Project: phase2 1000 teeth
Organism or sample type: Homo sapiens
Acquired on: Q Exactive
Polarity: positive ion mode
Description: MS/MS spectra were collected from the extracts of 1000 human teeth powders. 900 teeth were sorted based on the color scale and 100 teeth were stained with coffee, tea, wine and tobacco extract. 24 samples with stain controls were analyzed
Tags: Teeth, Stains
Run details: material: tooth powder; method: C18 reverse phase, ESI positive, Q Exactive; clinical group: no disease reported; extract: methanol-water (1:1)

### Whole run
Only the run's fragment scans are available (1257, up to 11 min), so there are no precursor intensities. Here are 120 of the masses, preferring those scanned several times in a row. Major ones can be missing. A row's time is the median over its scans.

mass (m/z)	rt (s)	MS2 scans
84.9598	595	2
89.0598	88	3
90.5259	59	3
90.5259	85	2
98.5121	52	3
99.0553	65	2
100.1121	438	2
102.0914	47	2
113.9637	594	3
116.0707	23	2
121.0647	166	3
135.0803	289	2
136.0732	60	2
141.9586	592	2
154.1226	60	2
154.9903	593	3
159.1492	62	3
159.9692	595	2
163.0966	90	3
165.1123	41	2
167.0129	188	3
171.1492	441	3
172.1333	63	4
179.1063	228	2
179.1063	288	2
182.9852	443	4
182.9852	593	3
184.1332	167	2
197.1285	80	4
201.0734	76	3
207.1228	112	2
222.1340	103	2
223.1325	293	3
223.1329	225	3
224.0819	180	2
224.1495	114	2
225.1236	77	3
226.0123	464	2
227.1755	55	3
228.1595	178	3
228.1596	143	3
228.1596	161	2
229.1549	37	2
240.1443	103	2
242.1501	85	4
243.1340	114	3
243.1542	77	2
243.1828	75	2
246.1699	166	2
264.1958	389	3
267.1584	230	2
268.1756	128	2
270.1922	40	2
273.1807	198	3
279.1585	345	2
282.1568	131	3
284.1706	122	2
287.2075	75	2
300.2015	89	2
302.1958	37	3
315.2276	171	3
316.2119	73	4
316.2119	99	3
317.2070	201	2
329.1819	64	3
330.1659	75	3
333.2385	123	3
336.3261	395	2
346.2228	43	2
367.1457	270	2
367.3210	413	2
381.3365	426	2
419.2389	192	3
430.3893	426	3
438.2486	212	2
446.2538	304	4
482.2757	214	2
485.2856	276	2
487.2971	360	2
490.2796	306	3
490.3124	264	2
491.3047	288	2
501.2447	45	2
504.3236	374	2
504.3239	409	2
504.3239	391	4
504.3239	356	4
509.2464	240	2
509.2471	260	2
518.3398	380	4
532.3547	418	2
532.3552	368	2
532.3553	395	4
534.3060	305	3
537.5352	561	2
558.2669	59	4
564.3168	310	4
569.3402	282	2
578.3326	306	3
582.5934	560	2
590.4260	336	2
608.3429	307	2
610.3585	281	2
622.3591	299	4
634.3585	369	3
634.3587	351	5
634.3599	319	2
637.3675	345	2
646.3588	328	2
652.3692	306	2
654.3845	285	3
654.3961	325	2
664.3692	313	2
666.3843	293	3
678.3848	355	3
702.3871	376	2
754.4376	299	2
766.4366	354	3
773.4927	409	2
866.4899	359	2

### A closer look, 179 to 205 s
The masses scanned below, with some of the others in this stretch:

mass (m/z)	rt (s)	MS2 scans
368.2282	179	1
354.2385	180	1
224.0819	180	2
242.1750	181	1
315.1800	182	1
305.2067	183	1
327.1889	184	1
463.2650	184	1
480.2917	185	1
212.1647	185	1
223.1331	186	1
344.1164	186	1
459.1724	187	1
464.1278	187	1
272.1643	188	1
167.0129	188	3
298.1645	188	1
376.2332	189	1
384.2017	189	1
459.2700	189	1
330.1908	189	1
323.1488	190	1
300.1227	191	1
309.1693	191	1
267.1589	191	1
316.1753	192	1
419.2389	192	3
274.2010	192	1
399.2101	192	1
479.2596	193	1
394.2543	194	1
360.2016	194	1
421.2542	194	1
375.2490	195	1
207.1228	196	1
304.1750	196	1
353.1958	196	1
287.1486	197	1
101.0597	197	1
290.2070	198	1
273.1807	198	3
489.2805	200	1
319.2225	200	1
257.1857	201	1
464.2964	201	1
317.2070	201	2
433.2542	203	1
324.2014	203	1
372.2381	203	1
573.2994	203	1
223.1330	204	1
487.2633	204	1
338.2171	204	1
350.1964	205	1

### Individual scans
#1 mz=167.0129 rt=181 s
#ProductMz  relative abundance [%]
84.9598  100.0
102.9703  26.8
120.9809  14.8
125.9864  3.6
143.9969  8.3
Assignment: Likely inorganic or metal-containing ion. (p = 0.80)

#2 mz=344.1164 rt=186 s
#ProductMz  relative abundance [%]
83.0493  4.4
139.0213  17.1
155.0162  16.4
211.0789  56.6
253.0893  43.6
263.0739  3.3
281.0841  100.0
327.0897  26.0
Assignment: Ion formula probably C15H22NO6S+. (p = 0.51).
Annotated peaks:
- 83.0493 C5H7O+
- 139.0213 C7H7OS+
- 155.0162 C7H7O2S+
- 211.0789 C11H15O2S+
- 253.0893 C13H17O3S+ (loss of C2H5NO3)
- 281.0841 C14H17O4S+ (loss of CH5NO2)
- 327.0897 C15H19O6S+ (loss of NH3)

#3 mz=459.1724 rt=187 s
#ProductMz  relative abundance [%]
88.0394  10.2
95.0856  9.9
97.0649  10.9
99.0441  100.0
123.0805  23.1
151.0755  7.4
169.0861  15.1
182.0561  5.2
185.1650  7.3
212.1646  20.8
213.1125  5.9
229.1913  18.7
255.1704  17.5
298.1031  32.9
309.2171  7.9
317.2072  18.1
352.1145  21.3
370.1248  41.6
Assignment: Fragments with one fitting formula: 123.0805 C8H11O+, 99.0441 C5H7O2+, 97.0649 C6H9O+, 95.0856 C7H11+, 88.0394 C3H6NO2+. Ranked ion formulas (unconfirmed): C18H27N4O10+, score 0.35. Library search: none.

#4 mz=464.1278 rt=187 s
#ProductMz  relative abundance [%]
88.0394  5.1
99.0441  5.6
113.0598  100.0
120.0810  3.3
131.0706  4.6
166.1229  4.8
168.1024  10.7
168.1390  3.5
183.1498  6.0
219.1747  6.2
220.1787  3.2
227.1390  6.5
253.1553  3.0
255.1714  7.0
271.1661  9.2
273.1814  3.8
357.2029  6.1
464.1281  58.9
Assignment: Fragments with one fitting formula: 113.0598 C6H9O2+, 99.0441 C5H7O2+, 88.0394 C3H6NO2+. No confident formula. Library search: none.

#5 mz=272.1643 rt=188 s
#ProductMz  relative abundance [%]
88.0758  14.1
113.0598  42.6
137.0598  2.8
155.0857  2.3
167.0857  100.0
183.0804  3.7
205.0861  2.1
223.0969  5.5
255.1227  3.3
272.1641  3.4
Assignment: [M+H]+ of C17H21NO2, probably Diphenhydramine-N-oxide, C[N+](C)([O-])CCOC(c1ccccc1)c1ccccc1. (p = 0.87). Likely class: Benzene and substituted derivatives.
Annotated peaks:
- 88.0758 C4H10NO+ (piece *CC[N+](C)(C)[O-])
- 113.0598 C6H9O2+
- 167.0857 C13H11+ (piece *C(c1ccccc1)c1ccccc1)
- 272.1641 precursor
Chance of each structure for C17H21NO2 [M+H]+:
- Diphenhydramine-N-oxide, C[N+](C)([O-])CCOC(c1ccccc1)c1ccccc1: 0.87
- other: 0.13

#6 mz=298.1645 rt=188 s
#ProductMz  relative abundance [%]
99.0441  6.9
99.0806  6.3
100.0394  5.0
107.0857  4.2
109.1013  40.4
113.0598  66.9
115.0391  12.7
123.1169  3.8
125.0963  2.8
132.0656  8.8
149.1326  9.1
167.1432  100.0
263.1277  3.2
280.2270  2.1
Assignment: Ion formula probably C15H24NO5+. (p = 0.81).
Annotated peaks:
- 99.0441 C5H7O2+
- 99.0806 C6H11O+
- 100.0394 C4H6NO2+
- 107.0857 C8H11+
- 109.1013 C8H13+
- 113.0598 C6H9O2+
- 115.0391 C5H7O3+
- 132.0656 C5H10NO3+
- 149.1326 C11H17+
- 167.1432 C11H19O+

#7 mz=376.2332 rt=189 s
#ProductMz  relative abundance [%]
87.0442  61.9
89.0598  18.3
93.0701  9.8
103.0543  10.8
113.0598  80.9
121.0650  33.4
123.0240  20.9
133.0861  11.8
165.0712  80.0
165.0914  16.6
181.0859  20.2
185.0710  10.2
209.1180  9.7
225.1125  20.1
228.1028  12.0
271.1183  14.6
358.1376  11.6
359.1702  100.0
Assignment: The ion is C18H34NO7+. This scan alone may not settle the call. (p = 0.97).
Annotated peaks:
- 87.0442 C4H7O2+
- 89.0598 C4H9O2+
- 93.0701 C7H9+
- 103.0543 C8H7+
- 113.0598 C6H9O2+
- 121.0650 C8H9O+
- 133.0861 C6H13O3+
- 165.0914 C10H13O2+
- 181.0859 C10H13O3+

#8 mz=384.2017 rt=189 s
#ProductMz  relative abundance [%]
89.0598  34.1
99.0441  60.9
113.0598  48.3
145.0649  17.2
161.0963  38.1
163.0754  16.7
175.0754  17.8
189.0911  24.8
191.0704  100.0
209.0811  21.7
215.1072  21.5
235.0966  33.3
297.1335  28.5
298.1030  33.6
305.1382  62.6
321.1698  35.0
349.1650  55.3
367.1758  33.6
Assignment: Ion C19H30NO7+, likely [M+NH4]+ of C19H26O7; structure open. (p = 0.97).
Annotated peaks:
- 89.0598 C4H9O2+
- 99.0441 C5H7O2+
- 113.0598 C6H9O2+
- 145.0649 C10H9O+
- 161.0963 C11H13O+
- 163.0754 C10H11O2+
- 175.0754 C11H11O2+
- 189.0911 C12H13O2+
- 191.0704 C11H11O3+
- 209.0811 C11H13O4+
- 235.0966 C13H15O4+
- 297.1335 C15H21O6+ (loss of C4H9NO)
- 305.1382 C17H21O5+
- 321.1698 C18H25O5+ (loss of CH5NO2)
- 349.1650 C19H25O6+ (loss of H2O + NH3)
- 367.1758 C19H27O7+ (loss of NH3)

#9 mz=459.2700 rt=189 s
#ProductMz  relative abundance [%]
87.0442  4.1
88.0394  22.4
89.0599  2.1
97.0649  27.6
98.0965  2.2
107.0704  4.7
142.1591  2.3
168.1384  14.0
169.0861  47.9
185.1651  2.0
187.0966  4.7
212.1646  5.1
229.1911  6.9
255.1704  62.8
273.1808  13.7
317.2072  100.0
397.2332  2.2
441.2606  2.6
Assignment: Ion C22H39N2O8+, likely [M+H]+ of C22H38N2O8; structure open. (p = 0.95).
Annotated peaks:
- 87.0442 C4H7O2+
- 88.0394 C3H6NO2+
- 97.0649 C6H9O+
- 107.0704 C4H11O3+
- 168.1384 C10H18NO+
- 169.0861 C9H13O3+
- 187.0966 C9H15O4+
- 212.1646 C12H22NO2+
- 229.1911 C12H25N2O2+
- 255.1704 C13H23N2O3+
- 273.1808 C13H25N2O4+
- 317.2072 C15H29N2O5+

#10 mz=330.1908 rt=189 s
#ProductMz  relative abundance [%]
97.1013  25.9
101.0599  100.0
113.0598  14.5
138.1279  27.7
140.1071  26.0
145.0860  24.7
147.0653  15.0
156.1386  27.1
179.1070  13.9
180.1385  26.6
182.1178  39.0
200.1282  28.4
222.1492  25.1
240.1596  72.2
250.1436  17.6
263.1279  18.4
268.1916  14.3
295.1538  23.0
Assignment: Ion C16H28NO6+, likely [M+H]+ of C16H27NO6; structure open. (p = 0.85).
Annotated peaks:
- 97.1013 C7H13+
- 101.0599 C5H9O2+
- 113.0598 C6H9O2+
- 138.1279 C9H16N+
- 140.1071 C8H14NO+
- 145.0860 C7H13O3+
- 147.0653 C6H11O4+
- 156.1386 C9H18NO+
- 179.1070 C11H15O2+
- 180.1385 C11H18NO+
- 182.1178 C10H16NO2+
- 200.1282 C10H18NO3+
- 222.1492 C13H20NO2+
- 240.1596 C13H22NO3+ (loss of C3H6O3)
- 250.1436 C14H20NO3+
- 263.1279 C15H19O4+
- 268.1916 C15H26NO3+ (loss of CH2O3)
- 295.1538 C16H23O5+ (loss of H2O + NH3)
Chance of each structure for C16H27NO6 [M+H]+:
- Gabapentin enacarbil, CC(OC(=O)NCC1(CC(=O)O)CCCCC1)OC(=O)C(C)C: 0.27
- 2-[di(hexanoyl)amino]butanedioic acid, CCCCCC(=O)N(C(=O)CCCCC)C(CC(=O)O)C(=O)O: 0.04
- other: 0.69

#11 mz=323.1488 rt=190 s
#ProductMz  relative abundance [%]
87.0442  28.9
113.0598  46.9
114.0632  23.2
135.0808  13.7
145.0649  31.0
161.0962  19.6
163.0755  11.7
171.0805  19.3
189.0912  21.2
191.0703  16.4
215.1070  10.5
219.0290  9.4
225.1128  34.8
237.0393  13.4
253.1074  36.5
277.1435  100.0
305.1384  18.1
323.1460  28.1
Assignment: The ion is C17H23O6+. (p = 0.97).
Annotated peaks:
- 87.0442 C4H7O2+
- 113.0598 C6H9O2+
- 135.0808 C9H11O+
- 145.0649 C10H9O+
- 161.0962 C11H13O+
- 163.0755 C10H11O2+
- 171.0805 C12H11O+
- 189.0912 C12H13O2+
- 191.0703 C11H11O3+
- 215.1070 C14H15O2+
- 225.1128 C12H17O4+ (loss of C5H6O2)
- 237.0393 C11H9O6+ (loss of C6H14)
- 253.1074 C13H17O5+ (loss of C4H6O)
- 277.1435 C16H21O4+ (loss of CH2O2)
- 305.1384 C17H21O5+ (loss of H2O)
- 323.1460 precursor

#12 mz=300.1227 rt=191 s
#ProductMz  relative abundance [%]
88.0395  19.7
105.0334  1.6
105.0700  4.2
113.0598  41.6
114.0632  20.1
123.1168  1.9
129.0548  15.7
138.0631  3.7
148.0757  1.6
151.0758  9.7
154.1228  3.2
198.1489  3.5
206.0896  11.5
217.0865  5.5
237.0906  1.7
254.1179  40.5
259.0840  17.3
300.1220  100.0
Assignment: Ion formula probably C17H18NO4+. (p = 0.84).
Annotated peaks:
- 88.0395 C3H6NO2+
- 105.0700 C8H9+
- 113.0598 C6H9O2+
- 129.0548 C6H9O3+
- 151.0758 C9H11O2+
- 217.0865 C13H13O3+ (loss of C4H5NO)
- 254.1179 C16H16NO2+ (loss of CH2O2)
- 259.0840 C14H13NO4+•
- 300.1220 precursor

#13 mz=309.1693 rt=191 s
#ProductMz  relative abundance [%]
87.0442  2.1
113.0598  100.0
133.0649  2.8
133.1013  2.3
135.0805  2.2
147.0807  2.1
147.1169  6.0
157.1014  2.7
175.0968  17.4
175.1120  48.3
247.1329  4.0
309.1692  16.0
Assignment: Ion C17H25O5+, likely [M+H]+ of C17H24O5; structure open. (p = 0.72).
Annotated peaks:
- 113.0598 C6H9O2+
- 147.1169 C11H15+
- 175.0968 C8H15O4+
- 175.1120 C12H15O+
- 247.1329 C15H19O3+ (loss of C2H6O2)
- 309.1692 precursor

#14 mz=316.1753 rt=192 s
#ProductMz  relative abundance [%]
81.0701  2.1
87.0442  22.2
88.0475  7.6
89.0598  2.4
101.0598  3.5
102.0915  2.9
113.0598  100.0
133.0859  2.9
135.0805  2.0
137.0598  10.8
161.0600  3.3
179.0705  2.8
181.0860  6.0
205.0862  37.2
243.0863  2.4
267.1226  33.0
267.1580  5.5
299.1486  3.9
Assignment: Ion formula probably C15H26NO6+. (p = 0.86).
Annotated peaks:
- 87.0442 C4H7O2+
- 113.0598 C6H9O2+
- 137.0598 C8H9O2+
- 181.0860 C10H13O3+
- 205.0862 C12H13O3+
- 267.1226 C14H19O5+

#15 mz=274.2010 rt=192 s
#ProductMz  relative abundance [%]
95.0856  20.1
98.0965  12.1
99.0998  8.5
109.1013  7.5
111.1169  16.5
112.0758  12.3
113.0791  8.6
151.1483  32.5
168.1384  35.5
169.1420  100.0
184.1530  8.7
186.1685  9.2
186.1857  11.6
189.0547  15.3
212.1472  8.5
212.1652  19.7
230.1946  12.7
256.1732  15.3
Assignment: The ion is C14H28NO4+. This scan alone may not settle the call. (p = 0.96).
Annotated peaks:
- 95.0856 C7H11+
- 98.0965 C6H12N+
- 109.1013 C8H13+
- 111.1169 C8H15+
- 112.0758 C6H10NO+
- 151.1483 C11H19+
- 168.1384 C10H18NO+
- 186.1857 C11H24NO+ (loss of C3H4O3)
- 212.1652 C12H22NO2+ (loss of C2H6O2)

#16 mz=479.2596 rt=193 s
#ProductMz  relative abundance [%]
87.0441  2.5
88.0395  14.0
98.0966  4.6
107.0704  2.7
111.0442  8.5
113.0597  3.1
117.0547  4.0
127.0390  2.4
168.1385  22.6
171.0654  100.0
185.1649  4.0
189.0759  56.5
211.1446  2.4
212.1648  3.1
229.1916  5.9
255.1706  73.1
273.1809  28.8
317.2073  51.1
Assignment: Ion C21H39N2O10+, likely [M+H]+ of C21H38N2O10; structure open. (p = 0.79).
Annotated peaks:
- 88.0395 C3H6NO2+
- 98.0966 C6H12N+
- 111.0442 C6H7O2+
- 117.0547 C5H9O3+
- 168.1385 C10H18NO+
- 171.0654 C8H11O4+
- 189.0759 C8H13O5+
- 229.1916 C12H25N2O2+
- 255.1706 C13H23N2O3+
- 273.1809 C13H25N2O4+
- 317.2073 C15H29N2O5+

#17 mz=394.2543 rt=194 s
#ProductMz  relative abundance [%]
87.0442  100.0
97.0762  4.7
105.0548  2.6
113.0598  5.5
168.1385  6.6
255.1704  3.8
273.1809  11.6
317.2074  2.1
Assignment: Ion C17H36N3O7+, likely [M+NH4]+ of C17H32N2O7; structure open. This ion alone may not settle the call. (p = 0.86).
Annotated peaks:
- 87.0442 C4H7O2+
- 97.0762 C5H9N2+
- 113.0598 C6H9O2+
- 168.1385 C10H18NO+
- 273.1809 C13H25N2O4+

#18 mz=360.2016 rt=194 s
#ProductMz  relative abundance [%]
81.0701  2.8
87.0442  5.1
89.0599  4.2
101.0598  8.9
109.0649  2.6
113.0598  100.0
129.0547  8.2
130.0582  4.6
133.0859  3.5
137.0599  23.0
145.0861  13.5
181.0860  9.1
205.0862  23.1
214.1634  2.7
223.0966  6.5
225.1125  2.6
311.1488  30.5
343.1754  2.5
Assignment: Ion formula probably C17H30NO7+. (p = 0.63).
Annotated peaks:
- 87.0442 C4H7O2+
- 89.0599 C4H9O2+
- 101.0598 C5H9O2+
- 113.0598 C6H9O2+
- 129.0547 C6H9O3+
- 137.0599 C8H9O2+
- 145.0861 C7H13O3+
- 181.0860 C10H13O3+
- 311.1488 C16H23O6+

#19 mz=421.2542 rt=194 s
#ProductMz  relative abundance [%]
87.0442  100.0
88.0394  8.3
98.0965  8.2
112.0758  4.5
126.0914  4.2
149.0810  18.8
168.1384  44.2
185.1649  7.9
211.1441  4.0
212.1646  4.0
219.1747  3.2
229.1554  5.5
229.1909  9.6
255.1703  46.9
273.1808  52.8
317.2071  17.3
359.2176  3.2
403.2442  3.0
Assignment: Ion C19H37N2O8+, likely [M+H]+ of C19H36N2O8; structure open. (p = 0.95).
Annotated peaks:
- 87.0442 C4H7O2+
- 88.0394 C3H6NO2+
- 98.0965 C6H12N+
- 112.0758 C6H10NO+
- 126.0914 C7H12NO+
- 149.0810 C6H13O4+
- 168.1384 C10H18NO+
- 185.1649 C10H21N2O+
- 212.1646 C12H22NO2+
- 229.1554 C11H21N2O3+
- 229.1909 C12H25N2O2+
- 255.1703 C13H23N2O3+
- 273.1808 C13H25N2O4+
- 317.2071 C15H29N2O5+

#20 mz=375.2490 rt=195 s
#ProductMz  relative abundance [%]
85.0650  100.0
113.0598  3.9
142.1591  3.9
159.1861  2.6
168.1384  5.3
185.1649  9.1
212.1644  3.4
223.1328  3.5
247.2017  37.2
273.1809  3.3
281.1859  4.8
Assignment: Ion C18H35N2O6+, likely [M+H]+ of C18H34N2O6; structure open. (p = 0.89).
Annotated peaks:
- 85.0650 C5H9O+
- 168.1384 C10H18NO+
- 185.1649 C10H21N2O+
- 247.2017 C12H27N2O3+
- 281.1859 C15H25N2O3+

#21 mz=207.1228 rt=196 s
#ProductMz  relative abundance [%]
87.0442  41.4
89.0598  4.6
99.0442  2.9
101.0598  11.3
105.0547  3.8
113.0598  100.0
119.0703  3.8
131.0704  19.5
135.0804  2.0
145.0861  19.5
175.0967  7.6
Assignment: Ion C9H19O5+, likely [M+H]+ of C9H18O5; structure open. (p = 0.94).
Annotated peaks:
- 87.0442 C4H7O2+
- 89.0598 C4H9O2+
- 101.0598 C5H9O2+
- 113.0598 C6H9O2+
- 131.0704 C6H11O3+ (loss of C3H8O2)
- 145.0861 C7H13O3+ (loss of C2H6O2)
- 175.0967 C8H15O4+ (loss of CH4O)

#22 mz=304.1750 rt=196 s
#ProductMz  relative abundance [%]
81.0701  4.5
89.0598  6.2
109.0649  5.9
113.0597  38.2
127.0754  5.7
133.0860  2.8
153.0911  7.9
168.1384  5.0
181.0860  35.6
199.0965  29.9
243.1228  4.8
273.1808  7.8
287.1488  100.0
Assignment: Ion formula probably C14H26NO6+. (p = 0.62).
Annotated peaks:
- 81.0701 C6H9+
- 89.0598 C4H9O2+
- 109.0649 C7H9O+
- 113.0597 C6H9O2+
- 127.0754 C7H11O2+
- 153.0911 C9H13O2+
- 168.1384 C10H18NO+
- 199.0965 C10H15O4+
- 243.1228 C12H19O5+ (loss of C2H7NO)
- 287.1488 C14H23O6+ (loss of NH3)

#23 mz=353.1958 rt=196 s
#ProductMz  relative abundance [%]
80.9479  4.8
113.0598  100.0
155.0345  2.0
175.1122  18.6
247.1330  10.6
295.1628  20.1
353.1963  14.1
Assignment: Ion formula probably C19H29O6+. (p = 0.58).
Annotated peaks:
- 113.0598 C6H9O2+
- 175.1122 C12H15O+
- 247.1330 C15H19O3+
- 353.1963 precursor

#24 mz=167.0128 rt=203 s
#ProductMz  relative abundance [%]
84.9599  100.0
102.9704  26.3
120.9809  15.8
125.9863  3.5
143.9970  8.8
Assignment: Likely inorganic or metal-containing ion. (p = 0.80)

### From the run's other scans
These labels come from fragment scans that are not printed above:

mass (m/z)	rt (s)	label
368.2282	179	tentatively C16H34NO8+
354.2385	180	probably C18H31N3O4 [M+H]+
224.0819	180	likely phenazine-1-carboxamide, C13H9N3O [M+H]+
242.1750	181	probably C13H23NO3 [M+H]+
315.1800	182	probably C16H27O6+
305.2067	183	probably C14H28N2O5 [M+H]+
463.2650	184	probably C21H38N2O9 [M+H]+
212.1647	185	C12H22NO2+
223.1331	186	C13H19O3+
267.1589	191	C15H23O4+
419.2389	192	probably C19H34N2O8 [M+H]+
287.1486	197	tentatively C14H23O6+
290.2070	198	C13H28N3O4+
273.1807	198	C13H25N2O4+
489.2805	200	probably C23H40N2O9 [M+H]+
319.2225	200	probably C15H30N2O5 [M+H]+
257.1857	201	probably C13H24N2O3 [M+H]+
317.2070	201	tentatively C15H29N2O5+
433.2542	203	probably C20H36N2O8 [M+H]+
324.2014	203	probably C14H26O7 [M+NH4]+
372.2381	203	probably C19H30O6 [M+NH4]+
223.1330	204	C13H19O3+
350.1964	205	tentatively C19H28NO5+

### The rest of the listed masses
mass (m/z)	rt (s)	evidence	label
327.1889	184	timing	probably [M+Na]+ of the molecule that gives 305.2067 (C14H28N2O5)
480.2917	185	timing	probably [M+NH4]+ of the molecule that gives 463.2650 (C21H38N2O9)
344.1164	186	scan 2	tentatively C15H22NO6S+
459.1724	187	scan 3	not assigned
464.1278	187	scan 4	not assigned
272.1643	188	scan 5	likely Diphenhydramine-N-oxide, C17H21NO2 [M+H]+
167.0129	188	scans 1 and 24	probably an inorganic or metal-containing ion
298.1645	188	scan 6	tentatively C15H24NO5+
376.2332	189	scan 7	probably C18H34NO7+, in a PEG-type series, so probably a contaminant
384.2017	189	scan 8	probably C19H26O7 [M+NH4]+
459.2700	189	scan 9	probably C22H38N2O8 [M+H]+
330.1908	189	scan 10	probably C16H27NO6 [M+H]+
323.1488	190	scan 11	C17H23O6+
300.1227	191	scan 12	tentatively C17H18NO4+
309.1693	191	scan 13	probably C17H24O5 [M+H]+
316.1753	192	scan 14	tentatively C15H26NO6+
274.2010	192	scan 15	probably C14H28NO4+
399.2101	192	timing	probably [M+Na]+ of the molecule that gives 394.2543 (C17H32N2O7)
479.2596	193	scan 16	probably C21H38N2O10 [M+H]+
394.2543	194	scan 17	probably C17H32N2O7 [M+NH4]+
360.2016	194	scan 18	tentatively C17H30NO7+
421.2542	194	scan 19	probably C19H36N2O8 [M+H]+
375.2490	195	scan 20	probably C18H34N2O6 [M+H]+
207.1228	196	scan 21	probably C9H18O5 [M+H]+
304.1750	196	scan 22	tentatively C14H26NO6+
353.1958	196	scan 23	tentatively C19H29O6+
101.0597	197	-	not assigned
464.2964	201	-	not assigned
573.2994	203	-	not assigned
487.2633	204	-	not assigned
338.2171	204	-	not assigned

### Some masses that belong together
- At 183 s, 2 masses probably come from one molecule, C14H28N2O5: 305.2067 [M+H]+ and 327.1889 [M+Na]+.
- At 184 s, 2 masses probably come from one molecule, C21H38N2O9: 463.2650 [M+H]+ and 480.2917 [M+NH4]+.
- At 194 s, 2 masses probably come from one molecule, C17H32N2O7: 394.2543 [M+NH4]+ and 399.2101 [M+Na]+.